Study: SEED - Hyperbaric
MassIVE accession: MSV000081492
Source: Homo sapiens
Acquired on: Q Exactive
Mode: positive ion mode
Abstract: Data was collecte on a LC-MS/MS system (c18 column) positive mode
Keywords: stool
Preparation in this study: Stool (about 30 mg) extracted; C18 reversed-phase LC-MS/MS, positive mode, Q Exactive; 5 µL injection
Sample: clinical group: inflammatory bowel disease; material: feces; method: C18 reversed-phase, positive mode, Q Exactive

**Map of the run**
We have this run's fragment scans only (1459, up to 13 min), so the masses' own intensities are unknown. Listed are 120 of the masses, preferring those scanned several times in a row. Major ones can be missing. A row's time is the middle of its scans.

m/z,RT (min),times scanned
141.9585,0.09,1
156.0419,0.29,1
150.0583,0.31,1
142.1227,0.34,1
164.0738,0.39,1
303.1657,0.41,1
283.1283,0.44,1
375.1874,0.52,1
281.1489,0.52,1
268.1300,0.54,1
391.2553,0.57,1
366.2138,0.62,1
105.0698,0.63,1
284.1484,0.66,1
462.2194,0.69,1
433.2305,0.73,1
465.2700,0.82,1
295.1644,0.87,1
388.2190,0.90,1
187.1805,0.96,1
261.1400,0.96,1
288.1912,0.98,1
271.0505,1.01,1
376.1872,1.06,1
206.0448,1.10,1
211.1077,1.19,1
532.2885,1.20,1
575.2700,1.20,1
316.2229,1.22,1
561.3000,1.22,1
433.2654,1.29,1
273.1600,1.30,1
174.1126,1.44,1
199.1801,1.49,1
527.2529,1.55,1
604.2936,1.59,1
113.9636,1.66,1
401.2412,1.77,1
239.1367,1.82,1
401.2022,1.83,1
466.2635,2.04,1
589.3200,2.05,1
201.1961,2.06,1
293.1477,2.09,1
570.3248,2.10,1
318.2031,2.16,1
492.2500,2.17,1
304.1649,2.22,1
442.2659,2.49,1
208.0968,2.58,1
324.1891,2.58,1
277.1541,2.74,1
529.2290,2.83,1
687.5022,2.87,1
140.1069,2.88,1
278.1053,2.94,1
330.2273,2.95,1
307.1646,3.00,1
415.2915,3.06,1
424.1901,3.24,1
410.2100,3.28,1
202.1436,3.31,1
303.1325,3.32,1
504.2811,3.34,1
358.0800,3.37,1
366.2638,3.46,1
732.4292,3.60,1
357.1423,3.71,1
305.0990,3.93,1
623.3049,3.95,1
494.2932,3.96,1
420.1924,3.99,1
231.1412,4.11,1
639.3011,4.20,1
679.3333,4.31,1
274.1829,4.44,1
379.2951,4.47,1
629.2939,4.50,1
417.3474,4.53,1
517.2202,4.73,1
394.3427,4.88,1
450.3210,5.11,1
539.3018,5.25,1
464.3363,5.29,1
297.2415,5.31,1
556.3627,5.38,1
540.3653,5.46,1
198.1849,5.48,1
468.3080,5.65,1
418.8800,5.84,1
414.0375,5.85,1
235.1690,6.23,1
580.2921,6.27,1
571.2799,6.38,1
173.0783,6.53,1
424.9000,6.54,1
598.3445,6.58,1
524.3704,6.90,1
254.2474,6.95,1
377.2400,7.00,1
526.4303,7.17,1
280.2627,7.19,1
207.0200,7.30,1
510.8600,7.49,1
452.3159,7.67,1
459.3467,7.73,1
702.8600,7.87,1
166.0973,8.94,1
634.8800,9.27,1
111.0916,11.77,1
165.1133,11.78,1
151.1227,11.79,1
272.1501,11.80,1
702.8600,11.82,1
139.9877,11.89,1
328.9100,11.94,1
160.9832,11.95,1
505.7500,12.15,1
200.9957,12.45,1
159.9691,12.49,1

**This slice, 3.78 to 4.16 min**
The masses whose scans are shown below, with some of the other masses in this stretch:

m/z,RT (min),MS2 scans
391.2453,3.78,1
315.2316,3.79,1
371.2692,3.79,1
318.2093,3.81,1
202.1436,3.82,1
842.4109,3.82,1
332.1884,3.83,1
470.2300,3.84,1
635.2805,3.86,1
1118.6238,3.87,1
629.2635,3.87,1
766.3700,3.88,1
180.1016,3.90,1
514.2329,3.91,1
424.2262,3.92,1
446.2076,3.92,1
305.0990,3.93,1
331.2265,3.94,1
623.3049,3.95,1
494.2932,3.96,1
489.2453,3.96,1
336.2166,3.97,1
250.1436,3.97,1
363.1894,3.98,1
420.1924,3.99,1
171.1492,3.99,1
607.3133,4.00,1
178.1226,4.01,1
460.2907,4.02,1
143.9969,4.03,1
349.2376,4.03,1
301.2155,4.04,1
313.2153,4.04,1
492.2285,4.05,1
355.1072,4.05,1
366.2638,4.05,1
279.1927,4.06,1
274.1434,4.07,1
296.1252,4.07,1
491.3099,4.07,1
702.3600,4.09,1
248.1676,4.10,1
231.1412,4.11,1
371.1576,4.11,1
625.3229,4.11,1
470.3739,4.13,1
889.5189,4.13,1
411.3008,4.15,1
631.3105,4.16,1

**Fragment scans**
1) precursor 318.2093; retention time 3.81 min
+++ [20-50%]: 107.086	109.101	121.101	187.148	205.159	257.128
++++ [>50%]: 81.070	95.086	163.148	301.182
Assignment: Ion formula C16H32NO3S+; adduct and structure open. Estimated probability 0.91.
Peak formulas, by exact mass: 81.070 C6H9+; 95.086 C7H11+; 107.086 C8H11+; 109.101 C8H13+; 121.101 C9H13+; 163.148 C12H19+; 187.148 C14H19+; 205.159 C14H21O+; 301.182 C16H29O3S+ loss of NH3

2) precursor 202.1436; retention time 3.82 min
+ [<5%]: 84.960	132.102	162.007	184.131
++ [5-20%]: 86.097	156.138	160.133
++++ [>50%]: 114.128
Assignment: Likely N-Acetylaminooctanoic acid, CCCCCCC(NC(C)=O)C(=O)O (C10H19NO3, [M+H]+). Estimated probability 0.71. Likely class: Carboxylic acids and derivatives.
Peak formulas, by exact mass: 86.097 C5H12N+; 114.128 C7H16N+ loss of C3H4O3; 132.102 C6H14NO2+ loss of C4H6O; 156.138 C9H18NO+ loss of CH2O2; 160.133 C8H18NO2+ loss of C2H2O
Ranked candidates for C10H19NO3 [M+H]+: N-Acetylaminooctanoic acid, CCCCCCC(NC(C)=O)C(=O)O: 0.71; something else: 0.29

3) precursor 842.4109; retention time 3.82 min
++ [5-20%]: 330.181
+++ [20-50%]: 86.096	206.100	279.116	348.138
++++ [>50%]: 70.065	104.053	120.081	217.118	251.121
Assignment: Low-mass fragments fit 120.081 C8H10N+, 86.096 C5H12N+, 70.065 C4H8N+. Possible markers: 120.081 (phenylalanine immonium), 86.096 (leucine or isoleucine immonium), 70.065 (proline immonium).

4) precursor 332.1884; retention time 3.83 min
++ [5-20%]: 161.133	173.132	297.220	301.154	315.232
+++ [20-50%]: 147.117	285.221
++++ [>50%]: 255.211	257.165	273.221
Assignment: Tentative composition C16H30NO4S+. A better scan would help confirm this. Some main peaks are unassigned, so the spectrum may be mixed.

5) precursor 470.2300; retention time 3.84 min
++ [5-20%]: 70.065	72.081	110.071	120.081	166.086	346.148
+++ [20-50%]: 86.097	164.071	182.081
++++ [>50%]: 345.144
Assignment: Low-mass fragments fit 120.081 C8H10N+, 110.071 C5H8N3+, 86.097 C5H12N+, 72.081 C4H10N+, 70.065 C4H8N+. Possible markers: 120.081 (phenylalanine immonium), 86.097 (leucine or isoleucine immonium).

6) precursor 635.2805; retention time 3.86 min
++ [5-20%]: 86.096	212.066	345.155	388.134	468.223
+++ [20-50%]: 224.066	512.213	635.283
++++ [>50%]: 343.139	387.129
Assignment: Low-mass fragments fit 86.096 C5H12N+.

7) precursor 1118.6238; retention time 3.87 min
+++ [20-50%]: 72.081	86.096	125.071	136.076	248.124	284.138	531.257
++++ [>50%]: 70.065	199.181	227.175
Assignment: Ion C56H84N11O13+, likely [M+H]+ of C56H83N11O13; structure open. Estimated probability 0.74. Likely class: Polypeptides.
Peak formulas, by exact mass: 70.065 C4H8N+; 72.081 C4H10N+; 86.096 C5H12N+; 125.071 C6H9N2O+; 136.076 C8H10NO+; 199.181 C11H23N2O+; 227.175 C12H23N2O2+; 248.124 C9H18N3O5+; 284.138 C14H16N6O+•
Ranked candidates for C56H83N11O13 [M+H]+: CC(C)CC(N)C(=O)NC(CC(C)C)C(=O)NC(C(=O)NC(C(=O)NC(Cc1ccc(O)cc1)C(=O)N1CCCC1C(=O)NC(Cc1c[nH]c2ccccc12)C(=O)NC(C(=O)NC(CCC(N)=O)C(=O)O)C(C)O)C(C)C)C(C)C (in silico): 0.16; something else: 0.84

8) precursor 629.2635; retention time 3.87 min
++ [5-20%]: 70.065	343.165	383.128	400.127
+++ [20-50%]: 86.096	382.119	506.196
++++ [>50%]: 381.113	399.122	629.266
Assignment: Low-mass fragments fit 86.096 C5H12N+, 70.065 C4H8N+. Possible markers: 86.096 (leucine or isoleucine immonium), 70.065 (proline immonium).

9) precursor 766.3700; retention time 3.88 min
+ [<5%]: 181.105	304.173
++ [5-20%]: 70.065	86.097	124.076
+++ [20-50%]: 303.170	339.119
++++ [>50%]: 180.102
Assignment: Low-mass fragments fit 124.076 C7H10NO+, 86.097 C5H12N+, 70.065 C4H8N+.

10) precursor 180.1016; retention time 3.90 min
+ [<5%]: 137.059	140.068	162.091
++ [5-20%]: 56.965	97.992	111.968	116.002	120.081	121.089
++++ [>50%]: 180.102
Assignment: Ion formula C10H14NO2+; adduct and structure open.

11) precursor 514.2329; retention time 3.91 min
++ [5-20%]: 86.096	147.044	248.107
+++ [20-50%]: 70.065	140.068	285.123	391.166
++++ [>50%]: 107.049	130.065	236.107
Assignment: Ion formula C30H32N3O5+; adduct and structure open. Estimated probability 0.94. Likely class: Carboxylic acids and derivatives.
Peak formulas, by exact mass: 70.065 C4H8N+; 86.096 C5H12N+; 107.049 C7H7O+; 130.065 C9H8N+; 147.044 C9H7O2+; 236.107 C16H14NO+; 248.107 C17H14NO+; 285.123 C16H17N2O3+; 391.166 C23H23N2O4+

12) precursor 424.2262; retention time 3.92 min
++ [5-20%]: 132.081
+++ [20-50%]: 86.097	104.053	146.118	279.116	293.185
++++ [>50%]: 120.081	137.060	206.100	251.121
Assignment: Ion C21H34N3O4S+, likely [M+H]+ of C21H33N3O4S; structure open. Estimated probability 0.98.
Peak formulas, by exact mass: 86.097 C5H12N+; 104.053 C4H10NS+; 120.081 C8H10N+; 132.081 C9H10N+; 137.060 C8H9O2+; 146.118 C7H16NO2+; 206.100 C12H16NS+; 251.121 C13H19N2OS+; 279.116 C14H19N2O2S+; 293.185 C16H25N2O3+
Ranked candidates for C21H33N3O4S [M+H]+: COC(=O)C(CC(C)C)NC(=O)C(Cc1ccccc1)NC(=O)C(N)CCSC (in silico): 0.14; CCC(C)C(NC(=O)C(Cc1ccccc1)NC(=O)C(N)CCSC)C(=O)OC (in silico): 0.03; something else: 0.83

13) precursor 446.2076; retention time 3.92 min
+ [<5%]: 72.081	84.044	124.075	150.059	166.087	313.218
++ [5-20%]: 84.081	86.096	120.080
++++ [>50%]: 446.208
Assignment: Appears at about the same time as scan 12, and together they fit one molecule, C21H33N3O4S, as [M+H]+ there and [M+Na]+ here. So this ion is probably C21H33N3NaO4S+.
Peak formulas, by exact mass: 72.081 C4H10N+; 84.044 C4H6NO+; 84.081 C5H10N+; 86.096 C5H12N+; 120.080 C8H10N+; 124.075 C7H10NO+; 150.059 C5H12NO2S+; 166.087 C9H12NO2+; 446.208 C21H33N3NaO4S+ precursor

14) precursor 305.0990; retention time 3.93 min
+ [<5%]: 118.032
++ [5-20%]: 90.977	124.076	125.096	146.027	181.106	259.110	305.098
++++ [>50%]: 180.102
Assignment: Low-mass fragments fit 125.096 C8H13O+.

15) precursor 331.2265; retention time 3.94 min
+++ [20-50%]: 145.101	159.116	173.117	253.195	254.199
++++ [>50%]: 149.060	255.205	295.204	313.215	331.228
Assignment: Low-mass fragments fit 173.117 C9H17O3+, 159.116 C12H15+, 145.101 C11H13+.

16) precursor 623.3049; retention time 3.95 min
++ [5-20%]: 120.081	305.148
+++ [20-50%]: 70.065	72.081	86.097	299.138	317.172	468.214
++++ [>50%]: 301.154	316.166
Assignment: Low-mass fragments fit 120.081 C8H10N+, 86.097 C5H12N+, 72.081 C4H10N+, 70.065 C4H8N+. Possible markers: 120.081 (phenylalanine immonium), 86.097 (leucine or isoleucine immonium), 70.065 (proline immonium).

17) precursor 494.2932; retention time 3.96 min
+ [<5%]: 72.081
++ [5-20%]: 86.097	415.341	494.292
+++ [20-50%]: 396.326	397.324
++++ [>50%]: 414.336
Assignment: Ion C27H44NO5S+, likely [M+H]+ of C27H43NO5S; structure open. Estimated probability 0.80.
Peak formulas, by exact mass: 72.081 C4H10N+; 86.097 C5H12N+; 396.326 C27H42NO+ loss of H2O4S; 414.336 C27H44NO2+ loss of SO3; 494.292 C27H44NO5S+ precursor

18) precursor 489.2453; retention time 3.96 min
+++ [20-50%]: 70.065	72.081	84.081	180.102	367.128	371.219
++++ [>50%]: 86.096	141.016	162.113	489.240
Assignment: Low-mass fragments fit 162.113 C7H16NO3+, 86.096 C5H12N+, 84.081 C5H10N+, 72.081 C4H10N+, 70.065 C4H8N+. Possible markers: 86.096 (leucine or isoleucine immonium), 84.081 (lysine or pipecolate immonium), 70.065 (proline immonium).

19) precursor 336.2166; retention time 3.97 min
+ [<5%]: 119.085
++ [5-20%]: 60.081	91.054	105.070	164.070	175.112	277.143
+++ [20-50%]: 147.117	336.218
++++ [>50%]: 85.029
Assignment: Ion formula C19H30NO4+; adduct and structure open. Estimated probability 1.00. Likely class: Fatty Acyls.
Peak formulas, by exact mass: 60.081 C3H10N+; 85.029 C4H5O2+; 91.054 C7H7+; 105.070 C8H9+; 119.085 C9H11+; 147.117 C11H15+; 164.070 C9H10NO2+; 175.112 C12H15O+; 277.143 C16H21O4+ loss of C3H9N; 336.218 C19H30NO4+ precursor

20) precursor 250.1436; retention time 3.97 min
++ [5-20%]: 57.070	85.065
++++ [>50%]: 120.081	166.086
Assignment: Ion formula C14H20NO3+; adduct and structure open. Estimated probability 1.00. Likely class: Carboxylic acids and derivatives.
Peak formulas, by exact mass: 57.070 C4H9+; 85.065 C5H9O+; 120.081 C8H10N+; 166.086 C9H12NO2+ loss of C5H8O

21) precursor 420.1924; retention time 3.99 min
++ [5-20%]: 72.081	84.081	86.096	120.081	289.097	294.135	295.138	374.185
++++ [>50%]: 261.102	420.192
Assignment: Tentative composition C24H26N3O4+. Estimated probability 0.61.
Peak formulas, by exact mass: 72.081 C4H10N+; 84.081 C5H10N+; 86.096 C5H12N+; 120.081 C8H10N+; 261.102 C17H13N2O+; 289.097 C18H13N2O2+; 374.185 C23H24N3O2+ loss of CH2O2; 420.192 C24H26N3O4+ precursor

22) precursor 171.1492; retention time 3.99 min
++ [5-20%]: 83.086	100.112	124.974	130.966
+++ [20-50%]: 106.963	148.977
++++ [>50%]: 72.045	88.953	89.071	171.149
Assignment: Ion C9H19N2O+, likely [M+H]+ of C9H18N2O; structure open.

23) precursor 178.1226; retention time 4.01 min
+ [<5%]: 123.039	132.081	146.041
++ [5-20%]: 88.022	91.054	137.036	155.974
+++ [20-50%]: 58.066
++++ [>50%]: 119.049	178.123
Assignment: Ion formula C11H16NO+; adduct and structure open. Estimated probability 1.00.
Peak formulas, by exact mass: 58.066 C3H8N+; 91.054 C7H7+ loss of C4H9NO; 119.049 C8H7O+ loss of C3H9N; 132.081 C9H10N+ loss of C2H6O; 178.123 C11H16NO+ precursor
Ranked candidates for C11H16NO [M]+: trimethyl(phenacyl)azanium, C[N+](C)(C)CC(=O)c1ccccc1: 0.23; (3-formylphenyl)methyl-trimethylazanium, C[N+](C)(C)Cc1cccc(C=O)c1: 0.18; (2-formylphenyl)methyl-trimethylazanium, C[N+](C)(C)Cc1ccccc1C=O: 0.17; (4-formylphenyl)methyl-trimethylazanium, C[N+](C)(C)Cc1ccc(C=O)cc1: 0.04; something else: 0.38

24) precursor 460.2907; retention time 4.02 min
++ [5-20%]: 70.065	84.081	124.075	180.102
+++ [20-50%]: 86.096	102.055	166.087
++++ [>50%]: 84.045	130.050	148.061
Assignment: Ion C23H42NO8+, likely [M+H]+ of C23H41NO8; structure open. Estimated probability 0.88. Likely class: Carboxylic acids and derivatives.
Peak formulas, by exact mass: 70.065 C4H8N+; 84.045 C4H6NO+; 84.081 C5H10N+; 86.096 C5H12N+; 102.055 C4H8NO2+; 124.075 C7H10NO+; 130.050 C5H8NO3+; 148.061 C5H10NO4+; 166.087 C9H12NO2+; 180.102 C10H14NO2+

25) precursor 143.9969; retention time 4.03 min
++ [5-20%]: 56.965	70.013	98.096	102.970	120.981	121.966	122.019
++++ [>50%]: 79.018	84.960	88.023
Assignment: Low-mass fragments fit 79.018 C5H3O+.

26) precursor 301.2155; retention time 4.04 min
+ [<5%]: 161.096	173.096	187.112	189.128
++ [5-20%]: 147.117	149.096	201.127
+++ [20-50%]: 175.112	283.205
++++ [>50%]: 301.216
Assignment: Ion formula C20H29O2+; adduct and structure open. Possibly formed in the source. Estimated probability 1.00.
Peak formulas, by exact mass: 147.117 C11H15+; 149.096 C10H13O+; 161.096 C11H13O+; 173.096 C12H13O+; 175.112 C12H15O+; 187.112 C13H15O+; 189.128 C13H17O+; 201.127 C14H17O+; 283.205 C20H27O+ loss of H2O; 301.216 C20H29O2+ precursor

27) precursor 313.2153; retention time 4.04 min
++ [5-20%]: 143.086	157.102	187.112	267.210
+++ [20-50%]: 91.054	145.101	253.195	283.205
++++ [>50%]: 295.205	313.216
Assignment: Ion formula C21H29O2+; adduct and structure open. Estimated probability 1.00.
Peak formulas, by exact mass: 91.054 C7H7+; 143.086 C11H11+; 145.101 C11H13+; 157.102 C12H13+; 187.112 C13H15O+; 253.195 C19H25+ loss of C2H4O2; 283.205 C20H27O+ loss of CH2O; 295.205 C21H27O+ loss of H2O; 313.216 C21H29O2+ precursor

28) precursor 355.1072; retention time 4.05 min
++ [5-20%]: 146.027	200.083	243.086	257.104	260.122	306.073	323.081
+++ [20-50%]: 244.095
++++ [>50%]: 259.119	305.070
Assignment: Ion C14H19N4O5S+, likely [M+H]+ of C14H18N4O5S; structure open. Estimated probability 0.96.
Peak formulas, by exact mass: 146.027 C5H8NO2S+; 200.083 C11H10N3O+; 244.095 C12H12N4O2+•; 257.104 C13H13N4O2+; 259.119 C13H15N4O2+ loss of CH4O3S; 305.070 C13H13N4O3S+; 323.081 C13H15N4O4S+ loss of CH4O

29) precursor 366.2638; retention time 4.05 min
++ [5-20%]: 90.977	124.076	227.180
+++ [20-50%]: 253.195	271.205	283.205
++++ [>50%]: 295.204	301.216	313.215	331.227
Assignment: Ion C21H36NO4+, likely [M+NH4]+ of C21H32O4; structure open. Estimated probability 0.99.
Peak formulas, by exact mass: 253.195 C19H25+; 283.205 C20H27O+; 301.216 C20H29O2+; 313.215 C21H29O2+ loss of 2 H2O + NH3; 331.227 C21H31O3+ loss of H2O + NH3
Ranked candidates for C21H32O4 [M+NH4]+: CC12CCC(=O)CC1CCC1C2CCC2(C)C1CCC2(O)C(=O)CO: 0.30; CC12CCC(=O)CC1CCC1C2CCC2(C)C1CCC2(O)CC(=O)O: 0.21; something else: 0.49

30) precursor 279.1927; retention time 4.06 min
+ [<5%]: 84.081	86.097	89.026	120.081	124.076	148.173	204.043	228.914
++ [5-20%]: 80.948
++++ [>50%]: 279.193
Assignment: Low-mass fragments fit 86.097 C5H12N+, 84.081 C5H10N+. Possible markers: 86.097 (leucine or isoleucine immonium).

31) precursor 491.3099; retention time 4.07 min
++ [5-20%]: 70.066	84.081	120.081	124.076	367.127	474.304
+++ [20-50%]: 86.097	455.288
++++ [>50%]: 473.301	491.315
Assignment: Neutral losses: 2 H2O to 455.288. Low-mass fragments fit 124.076 C7H10NO+, 120.081 C8H10N+, 86.097 C5H12N+, 84.081 C5H10N+, 70.066 C4H8N+. Possible markers: 120.081 (phenylalanine immonium), 86.097 (leucine or isoleucine immonium), 70.066 (proline immonium).

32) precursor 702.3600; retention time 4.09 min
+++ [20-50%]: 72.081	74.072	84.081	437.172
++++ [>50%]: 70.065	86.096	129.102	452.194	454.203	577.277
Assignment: Low-mass fragments fit 129.102 C6H13N2O+, 86.096 C5H12N+, 84.081 C5H10N+, 74.072 C2H8N3+, 72.081 C4H10N+, 70.065 C4H8N+. Possible markers: 86.096 (leucine or isoleucine immonium), 84.081 (lysine or pipecolate immonium), 70.065 (proline immonium). Candidate ion formulas, none certain: C43H46F2N5O2+ 0.45; C40H47F3N5O3+ 0.33.

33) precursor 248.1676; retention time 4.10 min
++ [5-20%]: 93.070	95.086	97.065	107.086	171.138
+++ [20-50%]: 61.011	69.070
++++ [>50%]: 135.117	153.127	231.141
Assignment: Ion formula C12H26NO2S+; adduct and structure open. Estimated probability 0.98.
Peak formulas, by exact mass: 61.011 C2H5S+; 69.070 C5H9+; 93.070 C7H9+; 95.086 C7H11+; 97.065 C6H9O+; 107.086 C8H11+; 135.117 C10H15+; 153.127 C10H17O+; 171.138 C10H19O2+ loss of C2H7NS; 231.141 C12H23O2S+ loss of NH3

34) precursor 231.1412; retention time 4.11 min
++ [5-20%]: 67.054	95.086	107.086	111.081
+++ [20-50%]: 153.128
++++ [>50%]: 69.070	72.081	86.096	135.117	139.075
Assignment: Low-mass fragments fit 153.128 C10H17O+, 111.081 C7H11O+, 95.086 C7H11+, 72.081 C4H10N+, 69.070 C5H9+, 67.054 C5H7+.

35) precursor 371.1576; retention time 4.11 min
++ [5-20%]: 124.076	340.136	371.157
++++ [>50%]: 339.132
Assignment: Tentative composition C18H24N2NaO5+. Estimated probability 0.61.
Peak formulas, by exact mass: 124.076 C7H10NO+; 339.132 C17H20N2NaO4+ loss of CH4O; 371.157 C18H24N2NaO5+ precursor

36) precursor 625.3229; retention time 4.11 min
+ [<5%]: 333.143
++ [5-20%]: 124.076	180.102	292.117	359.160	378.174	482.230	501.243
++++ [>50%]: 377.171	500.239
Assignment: Ion C33H45N4O8+, likely [M+H]+ of C33H44N4O8; structure open. Estimated probability 0.94. Likely class: Tetrapyrroles and derivatives.
Peak formulas, by exact mass: 124.076 C7H10NO+; 180.102 C10H14NO2+; 292.117 C15H18NO5+; 359.160 C19H23N2O5+; 377.171 C19H25N2O6+; 500.239 C26H34N3O7+

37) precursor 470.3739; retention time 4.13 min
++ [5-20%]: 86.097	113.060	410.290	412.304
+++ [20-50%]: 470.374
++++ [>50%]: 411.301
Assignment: Neutral losses: C3H9N to 411.301. Candidate ion formulas, none certain: C29H48N3O2+ 0.58. Top candidate: [M+H]+ of C29H47N3O2. Under C29H48N3O2+: assigned ions: 411.301 C26H39N2O2+, 113.060 C6H9O2+, 86.097 C5H12N+.

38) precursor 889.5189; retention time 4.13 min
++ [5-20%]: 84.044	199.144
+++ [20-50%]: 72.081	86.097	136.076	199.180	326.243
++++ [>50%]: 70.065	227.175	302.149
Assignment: Tentatively CC(C)CC(N)C(=O)NC(CC(C)C)C(=O)NC(C(=O)NC(C(=O)NC(Cc1ccc(O)cc1)C(=O)N1CCCC1C(=O)NC(Cc1c[nH]c2ccccc12)C(=O)O)C(C)C)C(C)C or a related isomer (C47H68N8O9, [M+H]+). Estimated probability 0.62.
Peak formulas, by exact mass: 70.065 C4H8N+; 72.081 C4H10N+; 84.044 C4H6NO+; 86.097 C5H12N+; 136.076 C8H10NO+; 199.144 C10H19N2O2+; 199.180 C11H23N2O+; 227.175 C12H23N2O2+; 302.149 C16H20N3O3+; 326.243 C17H32N3O3+

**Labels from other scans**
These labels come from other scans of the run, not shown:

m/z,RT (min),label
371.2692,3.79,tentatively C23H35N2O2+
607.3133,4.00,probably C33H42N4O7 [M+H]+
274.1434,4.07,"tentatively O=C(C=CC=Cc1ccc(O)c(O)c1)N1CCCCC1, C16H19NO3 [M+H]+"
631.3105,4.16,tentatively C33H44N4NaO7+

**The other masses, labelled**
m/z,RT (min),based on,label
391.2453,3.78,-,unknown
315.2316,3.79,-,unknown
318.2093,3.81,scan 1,C16H32NO3S+
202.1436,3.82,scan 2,"likely N-Acetylaminooctanoic acid, C10H19NO3 [M+H]+"
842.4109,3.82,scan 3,unknown
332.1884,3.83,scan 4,tentatively C16H30NO4S+ (the spectrum may be mixed)
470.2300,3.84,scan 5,unknown
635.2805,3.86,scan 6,unknown
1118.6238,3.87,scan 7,probably C56H83N11O13 [M+H]+
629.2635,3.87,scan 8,unknown
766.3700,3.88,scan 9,unknown
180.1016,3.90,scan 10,probably C10H14NO2+
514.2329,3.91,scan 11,C30H32N3O5+
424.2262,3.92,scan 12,probably C21H33N3O4S [M+H]+
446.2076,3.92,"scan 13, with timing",probably [M+Na]+ of the molecule that gives 424.2262 (C21H33N3O4S)
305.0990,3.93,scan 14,unknown
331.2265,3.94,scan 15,unknown
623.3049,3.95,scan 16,unknown
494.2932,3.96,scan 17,probably C27H43NO5S [M+H]+
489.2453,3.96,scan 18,unknown
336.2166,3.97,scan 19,C19H30NO4+
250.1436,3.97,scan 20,C14H20NO3+
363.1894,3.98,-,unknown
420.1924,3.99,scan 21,tentatively C24H26N3O4+
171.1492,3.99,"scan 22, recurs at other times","probably C9H18N2O [M+H]+ (perhaps background, or a peak's tail)"
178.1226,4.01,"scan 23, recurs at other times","C11H16NO+ (perhaps background, or a peak's tail)"
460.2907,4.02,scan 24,probably C23H41NO8 [M+H]+
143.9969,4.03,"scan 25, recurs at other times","unknown (perhaps background, or a peak's tail)"
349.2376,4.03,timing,probably [M+H]+ of the molecule that gives 366.2638 (C21H32O4)
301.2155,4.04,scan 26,C20H29O2+
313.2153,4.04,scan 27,C21H29O2+
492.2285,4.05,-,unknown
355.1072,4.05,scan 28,probably C14H18N4O5S [M+H]+
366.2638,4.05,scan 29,probably C21H32O4 [M+NH4]+
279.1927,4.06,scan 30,unknown
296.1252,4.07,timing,probably [M+Na]+ of the molecule that gives 274.1434 (tentatively O=C(C=CC=Cc1ccc(O)c(O)c1)N1CCCCC1)
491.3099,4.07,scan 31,unknown
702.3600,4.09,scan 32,unknown
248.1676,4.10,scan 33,C12H26NO2S+
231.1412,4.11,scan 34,unknown
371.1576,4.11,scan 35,tentatively C18H24N2NaO5+
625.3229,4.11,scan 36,probably C33H44N4O8 [M+H]+
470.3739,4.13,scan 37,unknown
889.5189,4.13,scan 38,"tentatively CC(C)CC(N)C(=O)NC(CC(C)C)C(=O)NC(C(=O)NC(C(=O)NC(Cc1ccc(O)cc1)C(=O)N1CCCC1C(=O)NC(Cc1c[nH]c2ccccc12)C(=O)O)C(C)C)C(C)C or an isomer, C47H68N8O9 [M+H]+"
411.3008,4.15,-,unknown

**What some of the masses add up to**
- At 3.92 min, 2 masses probably come from one molecule, C21H33N3O4S: 424.2262 [M+H]+ and 446.2076 [M+Na]+.
- At 4.05 min, 2 masses probably come from one molecule, C21H32O4: 366.2638 [M+NH4]+ and 349.2376 [M+H]+.
- At 4.07 min, 2 masses probably come from one molecule, tentatively O=C(C=CC=Cc1ccc(O)c(O)c1)N1CCCCC1 (C16H19NO3): 274.1434 [M+H]+ and 296.1252 [M+Na]+.